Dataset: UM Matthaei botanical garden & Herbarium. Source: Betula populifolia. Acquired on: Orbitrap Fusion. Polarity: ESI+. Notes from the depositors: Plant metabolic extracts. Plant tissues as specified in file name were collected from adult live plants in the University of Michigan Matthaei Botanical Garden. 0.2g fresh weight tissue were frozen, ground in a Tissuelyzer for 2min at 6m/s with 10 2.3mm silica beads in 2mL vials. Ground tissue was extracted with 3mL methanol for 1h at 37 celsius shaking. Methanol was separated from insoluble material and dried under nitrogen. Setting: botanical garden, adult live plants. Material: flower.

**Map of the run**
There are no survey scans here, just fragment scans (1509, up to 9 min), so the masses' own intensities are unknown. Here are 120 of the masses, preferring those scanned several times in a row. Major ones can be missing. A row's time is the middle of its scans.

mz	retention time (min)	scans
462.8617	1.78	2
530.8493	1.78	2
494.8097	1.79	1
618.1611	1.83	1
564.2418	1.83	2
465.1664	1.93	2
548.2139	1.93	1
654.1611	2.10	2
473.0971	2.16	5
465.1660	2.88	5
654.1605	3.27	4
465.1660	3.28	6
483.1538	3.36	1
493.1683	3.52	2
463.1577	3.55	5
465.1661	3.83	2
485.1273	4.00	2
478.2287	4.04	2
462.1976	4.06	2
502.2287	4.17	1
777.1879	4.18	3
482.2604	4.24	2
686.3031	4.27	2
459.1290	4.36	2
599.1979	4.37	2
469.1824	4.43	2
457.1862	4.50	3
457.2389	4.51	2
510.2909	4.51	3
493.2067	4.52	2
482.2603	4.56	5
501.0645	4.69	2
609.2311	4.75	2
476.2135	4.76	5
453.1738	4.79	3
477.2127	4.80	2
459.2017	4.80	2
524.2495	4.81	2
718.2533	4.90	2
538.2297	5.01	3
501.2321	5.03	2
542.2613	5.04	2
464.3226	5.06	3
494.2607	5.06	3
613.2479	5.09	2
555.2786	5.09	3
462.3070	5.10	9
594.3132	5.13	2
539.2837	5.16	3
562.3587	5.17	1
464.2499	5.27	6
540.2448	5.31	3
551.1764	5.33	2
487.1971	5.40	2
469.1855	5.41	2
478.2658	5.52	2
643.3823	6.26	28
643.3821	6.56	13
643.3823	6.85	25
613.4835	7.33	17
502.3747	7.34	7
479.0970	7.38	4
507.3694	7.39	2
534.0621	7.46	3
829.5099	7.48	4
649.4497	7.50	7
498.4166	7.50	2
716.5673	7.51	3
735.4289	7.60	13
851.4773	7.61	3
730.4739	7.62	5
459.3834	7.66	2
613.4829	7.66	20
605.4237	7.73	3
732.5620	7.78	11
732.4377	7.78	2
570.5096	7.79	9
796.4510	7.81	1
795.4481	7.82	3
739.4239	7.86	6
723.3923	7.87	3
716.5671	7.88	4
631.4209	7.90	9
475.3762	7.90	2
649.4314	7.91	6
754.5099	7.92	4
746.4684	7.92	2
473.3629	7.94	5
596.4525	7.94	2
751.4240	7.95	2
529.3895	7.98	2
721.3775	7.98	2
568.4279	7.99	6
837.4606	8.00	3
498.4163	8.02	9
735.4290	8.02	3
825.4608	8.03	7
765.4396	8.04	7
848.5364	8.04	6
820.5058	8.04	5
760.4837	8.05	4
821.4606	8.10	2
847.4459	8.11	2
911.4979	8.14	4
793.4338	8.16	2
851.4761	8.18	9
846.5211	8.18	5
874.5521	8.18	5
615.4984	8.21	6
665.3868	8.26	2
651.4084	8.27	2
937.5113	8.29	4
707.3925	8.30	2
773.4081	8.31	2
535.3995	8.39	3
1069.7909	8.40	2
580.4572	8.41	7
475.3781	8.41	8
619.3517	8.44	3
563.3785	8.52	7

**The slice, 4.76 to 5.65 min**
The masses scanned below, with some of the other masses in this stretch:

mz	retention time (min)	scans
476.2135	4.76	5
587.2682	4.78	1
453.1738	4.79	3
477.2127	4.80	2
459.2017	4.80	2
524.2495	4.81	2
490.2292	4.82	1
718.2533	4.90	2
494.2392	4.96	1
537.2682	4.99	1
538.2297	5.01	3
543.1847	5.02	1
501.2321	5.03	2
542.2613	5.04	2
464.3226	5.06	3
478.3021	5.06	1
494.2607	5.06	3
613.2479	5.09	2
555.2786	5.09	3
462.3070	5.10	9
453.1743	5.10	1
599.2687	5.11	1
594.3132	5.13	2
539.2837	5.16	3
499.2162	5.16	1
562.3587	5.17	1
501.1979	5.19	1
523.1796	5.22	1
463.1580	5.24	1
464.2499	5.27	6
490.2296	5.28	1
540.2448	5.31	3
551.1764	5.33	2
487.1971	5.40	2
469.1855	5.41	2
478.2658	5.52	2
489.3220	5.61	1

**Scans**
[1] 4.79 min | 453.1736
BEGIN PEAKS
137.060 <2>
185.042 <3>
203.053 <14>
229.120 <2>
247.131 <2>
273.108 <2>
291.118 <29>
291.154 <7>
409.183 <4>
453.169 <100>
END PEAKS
Mass differences fit CO2 to 409.183. Fragments with one fitting formula: 137.060 C8H9O2+. Formula: undetermined. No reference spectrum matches.

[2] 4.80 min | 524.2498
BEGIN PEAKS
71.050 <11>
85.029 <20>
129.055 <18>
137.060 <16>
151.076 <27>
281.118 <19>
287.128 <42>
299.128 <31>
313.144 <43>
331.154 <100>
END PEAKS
C26H34O10, [M+NH4]+: Icariside E4 or an isomer (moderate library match). COc1cc(C2Oc3c(OC)cc(CCCO)cc3C2CO)ccc1OC1OC(C)C(O)C(O)C1O. Belongs to Phenylpropanoids and polyketides / 2-arylbenzofuran flavonoids.
Assigned peaks:
- m/z 71.050 C4H7O+
- m/z 85.029 C4H5O2+
- m/z 129.055 C6H9O3+
- m/z 137.060 C8H9O2+
- m/z 151.076 C9H11O2+
- m/z 287.128 C17H19O4+
- m/z 313.144 C19H21O4+
- m/z 331.154 C19H23O5+

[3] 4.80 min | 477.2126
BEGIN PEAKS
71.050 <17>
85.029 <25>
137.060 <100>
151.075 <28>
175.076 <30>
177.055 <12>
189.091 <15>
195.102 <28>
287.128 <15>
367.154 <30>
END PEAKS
Likely formula C25H32O9 ([M+H]+, ion C25H33O9+).
Assigned peaks:
- m/z 71.050 C4H7O+
- m/z 85.029 C4H5O2+
- m/z 137.060 C8H9O2+
- m/z 151.075 C9H11O2+
- m/z 175.076 C11H11O2+
- m/z 177.055 C10H9O3+
- m/z 189.091 C12H13O2+
- m/z 195.102 C11H15O3+
- m/z 287.128 C17H19O4+
- m/z 367.154 C22H23O5+

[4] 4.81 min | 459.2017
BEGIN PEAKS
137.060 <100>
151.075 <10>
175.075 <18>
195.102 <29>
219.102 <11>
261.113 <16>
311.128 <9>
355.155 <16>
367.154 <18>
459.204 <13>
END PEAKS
Appears at about the same time as scan 3, and the two masses fit one molecule, C25H32O9, as [M+H]+ there and [M+H-H2O]+ here. So this ion is probably C25H31O8+.
Assigned peaks:
- m/z 137.060 C8H9O2+
- m/z 151.075 C9H11O2+
- m/z 175.075 C11H11O2+
- m/z 195.102 C11H15O3+
- m/z 219.102 C13H15O3+
- m/z 261.113 C15H17O4+
- m/z 311.128 C19H19O4+
- m/z 355.155 C21H23O5+
- m/z 367.154 C22H23O5+ (loss of C3H8O3)
- m/z 459.204 precursor

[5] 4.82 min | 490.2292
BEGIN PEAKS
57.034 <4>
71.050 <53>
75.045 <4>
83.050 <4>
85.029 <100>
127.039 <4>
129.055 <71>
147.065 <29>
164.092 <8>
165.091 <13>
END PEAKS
Tentatively Eugenol rutinoside, C=CCc1ccc(OC2OC(COC3OC(C)C(O)C(O)C3O)C(O)C(O)C2O)c(OC)c1 or a related isomer (C22H32O11, [M+NH4]+).
Possible structures for C22H32O11 [M+NH4]+ (probability):
- Eugenol rutinoside, C=CCc1ccc(OC2OC(COC3OC(C)C(O)C(O)C3O)C(O)C(O)C2O)c(OC)c1 (35%)
- not listed (65%)
Assigned peaks:
- m/z 71.050 C4H7O+
- m/z 75.045 C3H7O2+
- m/z 83.050 C5H7O+
- m/z 85.029 C4H5O2+
- m/z 127.039 C6H7O3+
- m/z 129.055 C6H9O3+
- m/z 147.065 C6H11O4+
- m/z 164.092 C6H14NO4+
- m/z 165.091 C10H13O2+

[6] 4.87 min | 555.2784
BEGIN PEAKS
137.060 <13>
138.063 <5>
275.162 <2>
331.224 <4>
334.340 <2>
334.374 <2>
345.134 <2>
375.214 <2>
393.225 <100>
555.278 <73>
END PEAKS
Likely formula C26H44O11 ([M+Na]+, ion C26H44NaO11+). Another ion of the same compound would help confirm this.
Assigned peaks:
- m/z 137.060 C8H9O2+
- m/z 393.225 C20H34NaO6+
- m/z 555.278 precursor

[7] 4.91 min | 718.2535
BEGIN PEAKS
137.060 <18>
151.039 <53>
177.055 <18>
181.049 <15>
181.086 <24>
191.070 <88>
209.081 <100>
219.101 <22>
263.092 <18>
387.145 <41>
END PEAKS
Ion formula probably C29H45NNaO18+. Another ion of the same compound would help confirm this.
Assigned peaks:
- m/z 137.060 C8H9O2+
- m/z 151.039 C8H7O3+
- m/z 177.055 C10H9O3+
- m/z 181.049 C9H9O4+
- m/z 181.086 C10H13O3+
- m/z 191.070 C11H11O3+
- m/z 209.081 C11H13O4+
- m/z 219.101 C13H15O3+
- m/z 263.092 C14H15O5+
- m/z 387.145 C21H23O7+

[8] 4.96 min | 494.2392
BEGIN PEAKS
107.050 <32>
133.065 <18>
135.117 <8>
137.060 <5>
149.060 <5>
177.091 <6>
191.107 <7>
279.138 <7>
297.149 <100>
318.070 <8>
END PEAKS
[M+NH4]+, C25H32O9, O=C(CCc1ccc(O)cc1)CC(CCc1ccc(O)cc1)OC1OC(CO)C(O)C(O)C1O, 1,7-bis(4-hydroxyphenyl)-5-[(2R,3R,4S,5S,6R)-3,4,5-trihydroxy-6-(hydroxymethyl)oxan-2-yl]oxyheptan-3-one [level 2] A positional isomer or stereoisomer could give the same spectrum. Belongs to Diarylheptanoids.
Assigned peaks:
- m/z 107.050 C7H7O+
- m/z 133.065 C9H9O+
- m/z 149.060 C9H9O2+
- m/z 177.091 C11H13O2+
- m/z 191.107 C12H15O2+
- m/z 297.149 C19H21O3+

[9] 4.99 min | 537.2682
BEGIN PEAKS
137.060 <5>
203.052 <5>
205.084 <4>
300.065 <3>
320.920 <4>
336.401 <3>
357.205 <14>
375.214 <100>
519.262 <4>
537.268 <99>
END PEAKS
Likely formula C26H42O10 ([M+Na]+, ion C26H42NaO10+). Class: Prenol lipids.
Assigned peaks:
- m/z 137.060 C8H9O2+
- m/z 203.052 C6H12NaO6+
- m/z 205.084 C10H14NaO3+
- m/z 357.205 C20H30NaO4+
- m/z 375.214 C20H32NaO5+
- m/z 537.268 precursor

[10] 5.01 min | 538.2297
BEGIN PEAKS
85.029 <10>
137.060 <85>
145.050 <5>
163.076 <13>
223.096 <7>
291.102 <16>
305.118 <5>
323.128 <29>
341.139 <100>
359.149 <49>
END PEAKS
Tentatively Matairesinoside, COc1cc(CC2COC(=O)C2Cc2ccc(OC3OC(CO)C(O)C(O)C3O)c(OC)c2)ccc1O or a related isomer (C26H32O11, [M+NH4]+). Class: Lignan glycosides.
Assigned peaks:
- m/z 85.029 C4H5O2+
- m/z 137.060 C8H9O2+
- m/z 145.050 C6H9O4+
- m/z 163.076 C10H11O2+
- m/z 223.096 C12H15O4+
- m/z 291.102 C19H15O3+
- m/z 341.139 C20H21O5+
- m/z 359.149 C20H23O6+

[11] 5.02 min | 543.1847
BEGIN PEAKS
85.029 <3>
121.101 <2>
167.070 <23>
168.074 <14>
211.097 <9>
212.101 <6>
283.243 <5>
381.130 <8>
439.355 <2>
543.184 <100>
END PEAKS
Comes out with scan 10, and the two masses fit one molecule, C26H32O11, as [M+NH4]+ there and [M+Na]+ here. Without that clue: Fragments with one fitting formula: 121.101 C9H13+, 85.029 C4H5O2+. Formula: undetermined. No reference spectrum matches.

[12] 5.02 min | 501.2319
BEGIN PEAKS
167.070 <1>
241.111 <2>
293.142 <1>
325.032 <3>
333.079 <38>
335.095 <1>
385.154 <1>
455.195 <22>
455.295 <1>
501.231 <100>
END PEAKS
Ion formula probably C24H37O11+. A better scan would help confirm this.

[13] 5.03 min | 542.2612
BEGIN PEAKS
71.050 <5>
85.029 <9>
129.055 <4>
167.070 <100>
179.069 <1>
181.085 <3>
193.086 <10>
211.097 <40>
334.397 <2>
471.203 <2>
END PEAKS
Ion formula probably C26H40NO11+. A better scan would help confirm this.
Possible structures for C26H36O11 [M+NH4]+ (probability):
- CC1=CC(=O)CC(C)(C)C1CCC(C)OC1OC(COC(=O)c2cc(O)c(O)c(O)c2)C(O)C(O)C1O (12%)
- not listed (88%)
Assigned peaks:
- m/z 71.050 C4H7O+
- m/z 85.029 C4H5O2+
- m/z 129.055 C6H9O3+
- m/z 167.070 C9H11O3+
- m/z 193.086 C11H13O3+
- m/z 211.097 C11H15O4+

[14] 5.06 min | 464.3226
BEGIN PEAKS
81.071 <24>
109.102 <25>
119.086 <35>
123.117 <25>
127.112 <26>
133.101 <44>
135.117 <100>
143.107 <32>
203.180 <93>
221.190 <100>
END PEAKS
Likely formula C23H42O8 ([M+NH4]+, ion C23H46NO8+).
Assigned peaks:
- m/z 81.071 C6H9+
- m/z 109.102 C8H13+
- m/z 119.086 C9H11+
- m/z 123.117 C9H15+
- m/z 127.112 C8H15O+
- m/z 133.101 C10H13+
- m/z 135.117 C10H15+
- m/z 143.107 C8H15O2+
- m/z 203.180 C15H23+
- m/z 221.190 C15H25O+

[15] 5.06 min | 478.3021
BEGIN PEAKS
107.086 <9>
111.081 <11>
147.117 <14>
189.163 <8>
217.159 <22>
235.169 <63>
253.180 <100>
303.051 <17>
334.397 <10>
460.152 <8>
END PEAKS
Likely formula C23H40O9 ([M+NH4]+, ion C23H44NO9+). A better scan would help confirm this.
Assigned peaks:
- m/z 107.086 C8H11+
- m/z 111.081 C7H11O+
- m/z 147.117 C11H15+
- m/z 189.163 C14H21+
- m/z 217.159 C15H21O+
- m/z 235.169 C15H23O2+
- m/z 253.180 C15H25O3+

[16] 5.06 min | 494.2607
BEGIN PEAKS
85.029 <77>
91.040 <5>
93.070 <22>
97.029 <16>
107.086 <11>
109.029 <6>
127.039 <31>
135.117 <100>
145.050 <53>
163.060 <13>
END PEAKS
Likely formula C22H36O11 ([M+NH4]+, ion C22H40NO11+). Class: Prenol lipids.
Assigned peaks:
- m/z 85.029 C4H5O2+
- m/z 91.040 C3H7O3+
- m/z 93.070 C7H9+
- m/z 97.029 C5H5O2+
- m/z 107.086 C8H11+
- m/z 109.029 C6H5O2+
- m/z 127.039 C6H7O3+
- m/z 135.117 C10H15+
- m/z 145.050 C6H9O4+
- m/z 163.060 C6H11O5+

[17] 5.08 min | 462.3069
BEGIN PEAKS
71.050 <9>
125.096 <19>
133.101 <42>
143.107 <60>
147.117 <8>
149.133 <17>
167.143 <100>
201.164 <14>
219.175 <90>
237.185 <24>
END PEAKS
Likely formula C23H40O8 ([M+NH4]+, ion C23H44NO8+).
Assigned peaks:
- m/z 71.050 C4H7O+
- m/z 125.096 C8H13O+
- m/z 133.101 C10H13+
- m/z 143.107 C8H15O2+
- m/z 147.117 C11H15+
- m/z 149.133 C11H17+
- m/z 167.143 C11H19O+
- m/z 201.164 C15H21+
- m/z 219.175 C15H23O+
- m/z 237.185 C15H25O2+

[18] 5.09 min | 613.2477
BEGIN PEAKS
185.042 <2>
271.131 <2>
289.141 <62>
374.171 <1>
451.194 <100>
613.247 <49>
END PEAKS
Likely formula C27H42O14 ([M+Na]+, ion C27H42NaO14+).
Assigned peaks:
- m/z 289.141 C15H22NaO4+
- m/z 451.194 C21H32NaO9+
- m/z 613.247 precursor

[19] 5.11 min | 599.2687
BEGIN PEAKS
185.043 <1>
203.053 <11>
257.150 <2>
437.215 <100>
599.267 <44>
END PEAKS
Ion formula C27H44NaO13+; adduct and structure open.
Possible structures for C27H44O13 [M+Na]+ (probability):
- Atractyloside I, CC1=C(OC2OC(CO)C(O)C(O)C2O)C(=O)CC2(C)CCC(C(C)(C)OC3OC(CO)C(O)C(O)C3O)CC12 (13%)
- not listed (87%)
Assigned peaks:
- m/z 203.053 C6H12NaO6+
- m/z 437.215 C21H34NaO8+
- m/z 599.267 precursor

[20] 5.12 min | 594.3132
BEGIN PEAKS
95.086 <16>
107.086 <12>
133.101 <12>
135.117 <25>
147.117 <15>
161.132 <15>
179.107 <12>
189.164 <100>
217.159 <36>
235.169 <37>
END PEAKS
Likely formula C27H44O13 ([M+NH4]+, ion C27H48NO13+).
Assigned peaks:
- m/z 95.086 C7H11+
- m/z 107.086 C8H11+
- m/z 133.101 C10H13+
- m/z 135.117 C10H15+
- m/z 147.117 C11H15+
- m/z 161.132 C12H17+
- m/z 179.107 C11H15O2+
- m/z 189.164 C14H21+
- m/z 217.159 C15H21O+
- m/z 235.169 C15H23O2+

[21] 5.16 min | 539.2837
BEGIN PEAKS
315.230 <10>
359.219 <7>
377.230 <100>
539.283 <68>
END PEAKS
Likely formula C26H44O10 ([M+Na]+, ion C26H44NaO10+).
Assigned peaks:
- m/z 315.230 C19H32NaO2+
- m/z 359.219 C20H32NaO4+
- m/z 377.230 C20H34NaO5+
- m/z 539.283 precursor

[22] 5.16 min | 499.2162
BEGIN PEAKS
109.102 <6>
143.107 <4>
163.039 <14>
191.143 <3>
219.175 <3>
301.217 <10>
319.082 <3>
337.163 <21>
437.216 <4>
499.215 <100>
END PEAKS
Ion formula probably C22H36NaO11+. A better scan would help confirm this.
Assigned peaks:
- m/z 109.102 C8H13+
- m/z 143.107 C8H15O2+
- m/z 163.039 C9H7O3+
- m/z 191.143 C13H19O+
- m/z 219.175 C15H23O+
- m/z 301.217 C20H29O2+
- m/z 337.163 C16H26NaO6+
- m/z 437.216 C21H34NaO8+ (loss of CH2O3)
- m/z 499.215 precursor

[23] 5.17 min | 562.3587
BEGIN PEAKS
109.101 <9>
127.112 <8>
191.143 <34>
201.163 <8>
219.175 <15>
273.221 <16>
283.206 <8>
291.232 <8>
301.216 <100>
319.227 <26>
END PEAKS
Ranked ion formulas (unconfirmed): C28H52NO10+, score 0.50. If right, neutral C28H48O10, [M+NH4]+. If C28H52NO10+: assigned product ions: 301.216 C20H29O2+, 291.232 C19H31O2+, 283.206 C20H27O+, 273.221 C19H29O+, 219.175 C15H23O+, 201.163 C15H21+, 191.143 C13H19O+, 127.112 C8H15O+, 109.101 C8H13+. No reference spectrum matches.

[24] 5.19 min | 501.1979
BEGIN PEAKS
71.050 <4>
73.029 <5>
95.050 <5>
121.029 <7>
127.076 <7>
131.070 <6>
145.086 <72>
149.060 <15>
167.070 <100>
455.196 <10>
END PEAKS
Ion formula probably C23H33O12+.
Assigned peaks:
- m/z 71.050 C4H7O+
- m/z 73.029 C3H5O2+
- m/z 95.050 C6H7O+
- m/z 121.029 C7H5O2+
- m/z 127.076 C7H11O2+
- m/z 131.070 C6H11O3+
- m/z 145.086 C7H13O3+
- m/z 149.060 C9H9O2+
- m/z 167.070 C9H11O3+

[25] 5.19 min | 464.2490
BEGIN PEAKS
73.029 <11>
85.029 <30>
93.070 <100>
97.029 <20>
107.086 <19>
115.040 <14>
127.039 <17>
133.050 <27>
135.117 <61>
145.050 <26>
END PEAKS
[M+NH4]+ of C21H34O10; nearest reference O(CC1=CCC2CC1C2(C)C)C1OC(COC2OCC(O)(CO)C2O)C(O)C(O)C1O, or a close isomer. The spectrum does not separate it from [(1S,5R)-6,6-Dimethylbicyclo[3.1.1]hept-2-en-2-yl]methyl 6-O-alpha-L-arabinopyranosyl-beta-D-glucopyranoside (CC1(C)C2CC=C(COC3OC(COC4OCC(O)C(O)C4O)C(O)C(O)C3O)C1C2).
Assigned peaks:
- m/z 73.029 C3H5O2+
- m/z 85.029 C4H5O2+
- m/z 93.070 C7H9+
- m/z 97.029 C5H5O2+
- m/z 107.086 C8H11+
- m/z 115.040 C5H7O3+
- m/z 127.039 C6H7O3+
- m/z 133.050 C5H9O4+
- m/z 135.117 C10H15+
- m/z 145.050 C6H9O4+

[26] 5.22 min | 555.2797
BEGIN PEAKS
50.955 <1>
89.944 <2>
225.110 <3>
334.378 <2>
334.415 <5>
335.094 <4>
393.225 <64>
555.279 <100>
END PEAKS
Likely formula C26H44O11 ([M+Na]+, ion C26H44NaO11+). A better scan would help confirm this.
Assigned peaks:
- m/z 225.110 C10H18NaO4+
- m/z 335.094 C11H20NaO10+
- m/z 393.225 C20H34NaO6+
- m/z 555.279 precursor

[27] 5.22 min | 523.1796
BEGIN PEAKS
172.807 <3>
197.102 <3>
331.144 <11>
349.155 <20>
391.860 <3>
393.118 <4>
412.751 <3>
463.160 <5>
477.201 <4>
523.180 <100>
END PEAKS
Ion formula probably C23H32NaO12+. A better scan would help confirm this.

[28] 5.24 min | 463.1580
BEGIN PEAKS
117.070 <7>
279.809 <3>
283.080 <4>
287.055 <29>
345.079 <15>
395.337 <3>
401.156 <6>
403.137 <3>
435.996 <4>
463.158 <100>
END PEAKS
Ion formula probably C21H28NaO10+.

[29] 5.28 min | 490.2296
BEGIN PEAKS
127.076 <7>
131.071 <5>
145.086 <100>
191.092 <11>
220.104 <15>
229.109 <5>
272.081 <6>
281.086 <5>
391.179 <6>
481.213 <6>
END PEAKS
Fragments with one fitting formula: 145.086 C7H13O3+, 131.071 C6H11O3+, 127.076 C7H11O2+. Formula: undetermined. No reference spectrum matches.

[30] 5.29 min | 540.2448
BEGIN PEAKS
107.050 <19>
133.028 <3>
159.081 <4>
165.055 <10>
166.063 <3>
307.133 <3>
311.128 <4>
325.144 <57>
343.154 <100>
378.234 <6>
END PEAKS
Likely formula C26H34O11 ([M+NH4]+, ion C26H38NO11+).
Assigned peaks:
- m/z 107.050 C7H7O+
- m/z 165.055 C9H9O3+
- m/z 343.154 C20H23O5+

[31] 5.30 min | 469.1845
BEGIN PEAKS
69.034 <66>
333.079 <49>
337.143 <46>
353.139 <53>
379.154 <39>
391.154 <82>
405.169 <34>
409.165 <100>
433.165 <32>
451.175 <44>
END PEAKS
Ion formula C26H29O8+; adduct and structure open.
Assigned peaks:
- m/z 69.034 C4H5O+
- m/z 337.143 C21H21O4+
- m/z 353.139 C21H21O5+
- m/z 379.154 C23H23O5+ (loss of C3H6O3)
- m/z 391.154 C24H23O5+ (loss of C2H6O3)
- m/z 405.169 C25H25O5+ (loss of CH2O2 + H2O)
- m/z 409.165 C24H25O6+ (loss of C2H4O2)
- m/z 433.165 C26H25O6+ (loss of 2 H2O)
- m/z 451.175 C26H27O7+ (loss of H2O)

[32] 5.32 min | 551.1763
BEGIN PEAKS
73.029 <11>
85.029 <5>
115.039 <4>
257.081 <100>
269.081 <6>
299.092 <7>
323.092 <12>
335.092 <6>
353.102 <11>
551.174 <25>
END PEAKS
Likely formula C26H30O13 ([M+H]+, ion C26H31O13+). Class: Flavonoids.
Possible structures for C26H30O13 [M+H]+ (probability):
- O=C1CC(c2ccccc2)Oc2cc(OC3OC(COC4OCC(O)C(O)C4O)C(O)C(O)C3O)cc(O)c21 (in silico) (13%)
- O=C1CC(c2ccccc2)Oc2cc(OC3OC(CO)C(O)C(O)C3OC3OCC(O)C(O)C3O)cc(O)c21 (6%)
- not listed (81%)
Assigned peaks:
- m/z 73.029 C3H5O2+
- m/z 85.029 C4H5O2+
- m/z 257.081 C15H13O4+
- m/z 269.081 C16H13O4+
- m/z 299.092 C17H15O5+
- m/z 323.092 C19H15O5+
- m/z 353.102 C20H17O6+
- m/z 551.174 precursor

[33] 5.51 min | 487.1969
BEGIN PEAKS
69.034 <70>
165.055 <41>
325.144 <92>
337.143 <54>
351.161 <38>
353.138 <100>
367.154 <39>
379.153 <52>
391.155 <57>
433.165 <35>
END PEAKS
Ion formula probably C26H31O9+.
Assigned peaks:
- m/z 69.034 C4H5O+
- m/z 165.055 C9H9O3+
- m/z 325.144 C20H21O4+
- m/z 337.143 C21H21O4+
- m/z 351.161 C22H23O4+
- m/z 353.138 C21H21O5+
- m/z 367.154 C22H23O5+
- m/z 379.153 C23H23O5+
- m/z 391.155 C24H23O5+
- m/z 433.165 C26H25O6+ (loss of 3 H2O)

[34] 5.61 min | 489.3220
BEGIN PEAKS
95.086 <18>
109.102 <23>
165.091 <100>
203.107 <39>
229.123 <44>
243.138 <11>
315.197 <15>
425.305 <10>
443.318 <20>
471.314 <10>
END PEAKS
Ion formula C29H45O6+; adduct and structure open.
Assigned peaks:
- m/z 95.086 C7H11+
- m/z 109.102 C8H13+
- m/z 165.091 C10H13O2+
- m/z 203.107 C13H15O2+
- m/z 229.123 C15H17O2+
- m/z 243.138 C16H19O2+
- m/z 315.197 C20H27O3+
- m/z 425.305 C28H41O3+ (loss of CH2O2 + H2O)
- m/z 443.318 C28H43O4+ (loss of CH2O2)

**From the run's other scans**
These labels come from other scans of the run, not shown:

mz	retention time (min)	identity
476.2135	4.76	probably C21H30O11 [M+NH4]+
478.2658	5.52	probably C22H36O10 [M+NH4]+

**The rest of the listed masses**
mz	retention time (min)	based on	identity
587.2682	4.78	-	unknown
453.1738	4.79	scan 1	unknown
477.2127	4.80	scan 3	probably C25H32O9 [M+H]+
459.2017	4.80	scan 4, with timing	probably [M+H-H2O]+ of the molecule that gives 477.2127 (C25H32O9)
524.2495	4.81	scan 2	tentatively Icariside E4 or an isomer, C26H34O10 [M+NH4]+
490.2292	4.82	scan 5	tentatively Eugenol rutinoside or an isomer, C22H32O11 [M+NH4]+
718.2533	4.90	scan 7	tentatively C29H45NNaO18+
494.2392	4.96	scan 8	putatively 1,7-bis(4-hydroxyphenyl)-5-[(2R,3R,4S,5S,6R)-3,4,5-trihydroxy-6-(hydroxymethyl)oxan-2-yl]oxyheptan-3-one or an isomer, C25H32O9 [M+NH4]+
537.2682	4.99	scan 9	probably C26H42O10 [M+Na]+
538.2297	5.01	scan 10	tentatively Matairesinoside or an isomer, C26H32O11 [M+NH4]+
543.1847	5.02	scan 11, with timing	probably [M+Na]+ of the molecule that gives 538.2297 (tentatively Matairesinoside or an isomer)
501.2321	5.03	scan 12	tentatively C24H37O11+
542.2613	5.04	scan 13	tentatively C26H40NO11+
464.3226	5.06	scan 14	probably C23H42O8 [M+NH4]+
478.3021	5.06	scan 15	probably C23H40O9 [M+NH4]+
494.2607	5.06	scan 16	probably C22H36O11 [M+NH4]+
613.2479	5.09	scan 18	probably C27H42O14 [M+Na]+
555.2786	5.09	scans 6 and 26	probably C26H44O11 [M+Na]+
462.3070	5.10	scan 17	probably C23H40O8 [M+NH4]+
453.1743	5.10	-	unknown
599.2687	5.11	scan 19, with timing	probably [M+Na]+ of the molecule that gives 594.3132 (C27H44O13)
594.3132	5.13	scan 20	probably C27H44O13 [M+NH4]+
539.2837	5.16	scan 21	probably C26H44O10 [M+Na]+
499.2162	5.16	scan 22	tentatively C22H36NaO11+
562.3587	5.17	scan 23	unknown
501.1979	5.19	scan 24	tentatively C23H33O12+
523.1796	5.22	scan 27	tentatively C23H32NaO12+
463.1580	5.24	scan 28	tentatively C21H28NaO10+
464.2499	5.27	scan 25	tentatively CC1(C)C2CC=C(COC3OC(COC4OCC(O)(CO)C4O)C(O)C(O)C3O)C1C2 or an isomer, C21H34O10 [M+NH4]+
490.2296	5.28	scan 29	unknown
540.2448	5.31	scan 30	probably C26H34O11 [M+NH4]+
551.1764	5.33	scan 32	probably C26H30O13 [M+H]+
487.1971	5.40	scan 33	tentatively C26H31O9+
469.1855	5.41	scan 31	C26H29O8+
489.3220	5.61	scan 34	C29H45O6+

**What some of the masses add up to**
- At 4.80 min, 2 masses probably come from one molecule, C25H32O9: 477.2127 [M+H]+ and 459.2017 [M+H-H2O]+.
- At 5.01 min, 2 masses probably come from one molecule, tentatively Matairesinoside or an isomer (C26H32O11): 538.2297 [M+NH4]+ and 543.1847 [M+Na]+.
- At 5.13 min, 2 masses probably come from one molecule, C27H44O13: 594.3132 [M+NH4]+ and 599.2687 [M+Na]+.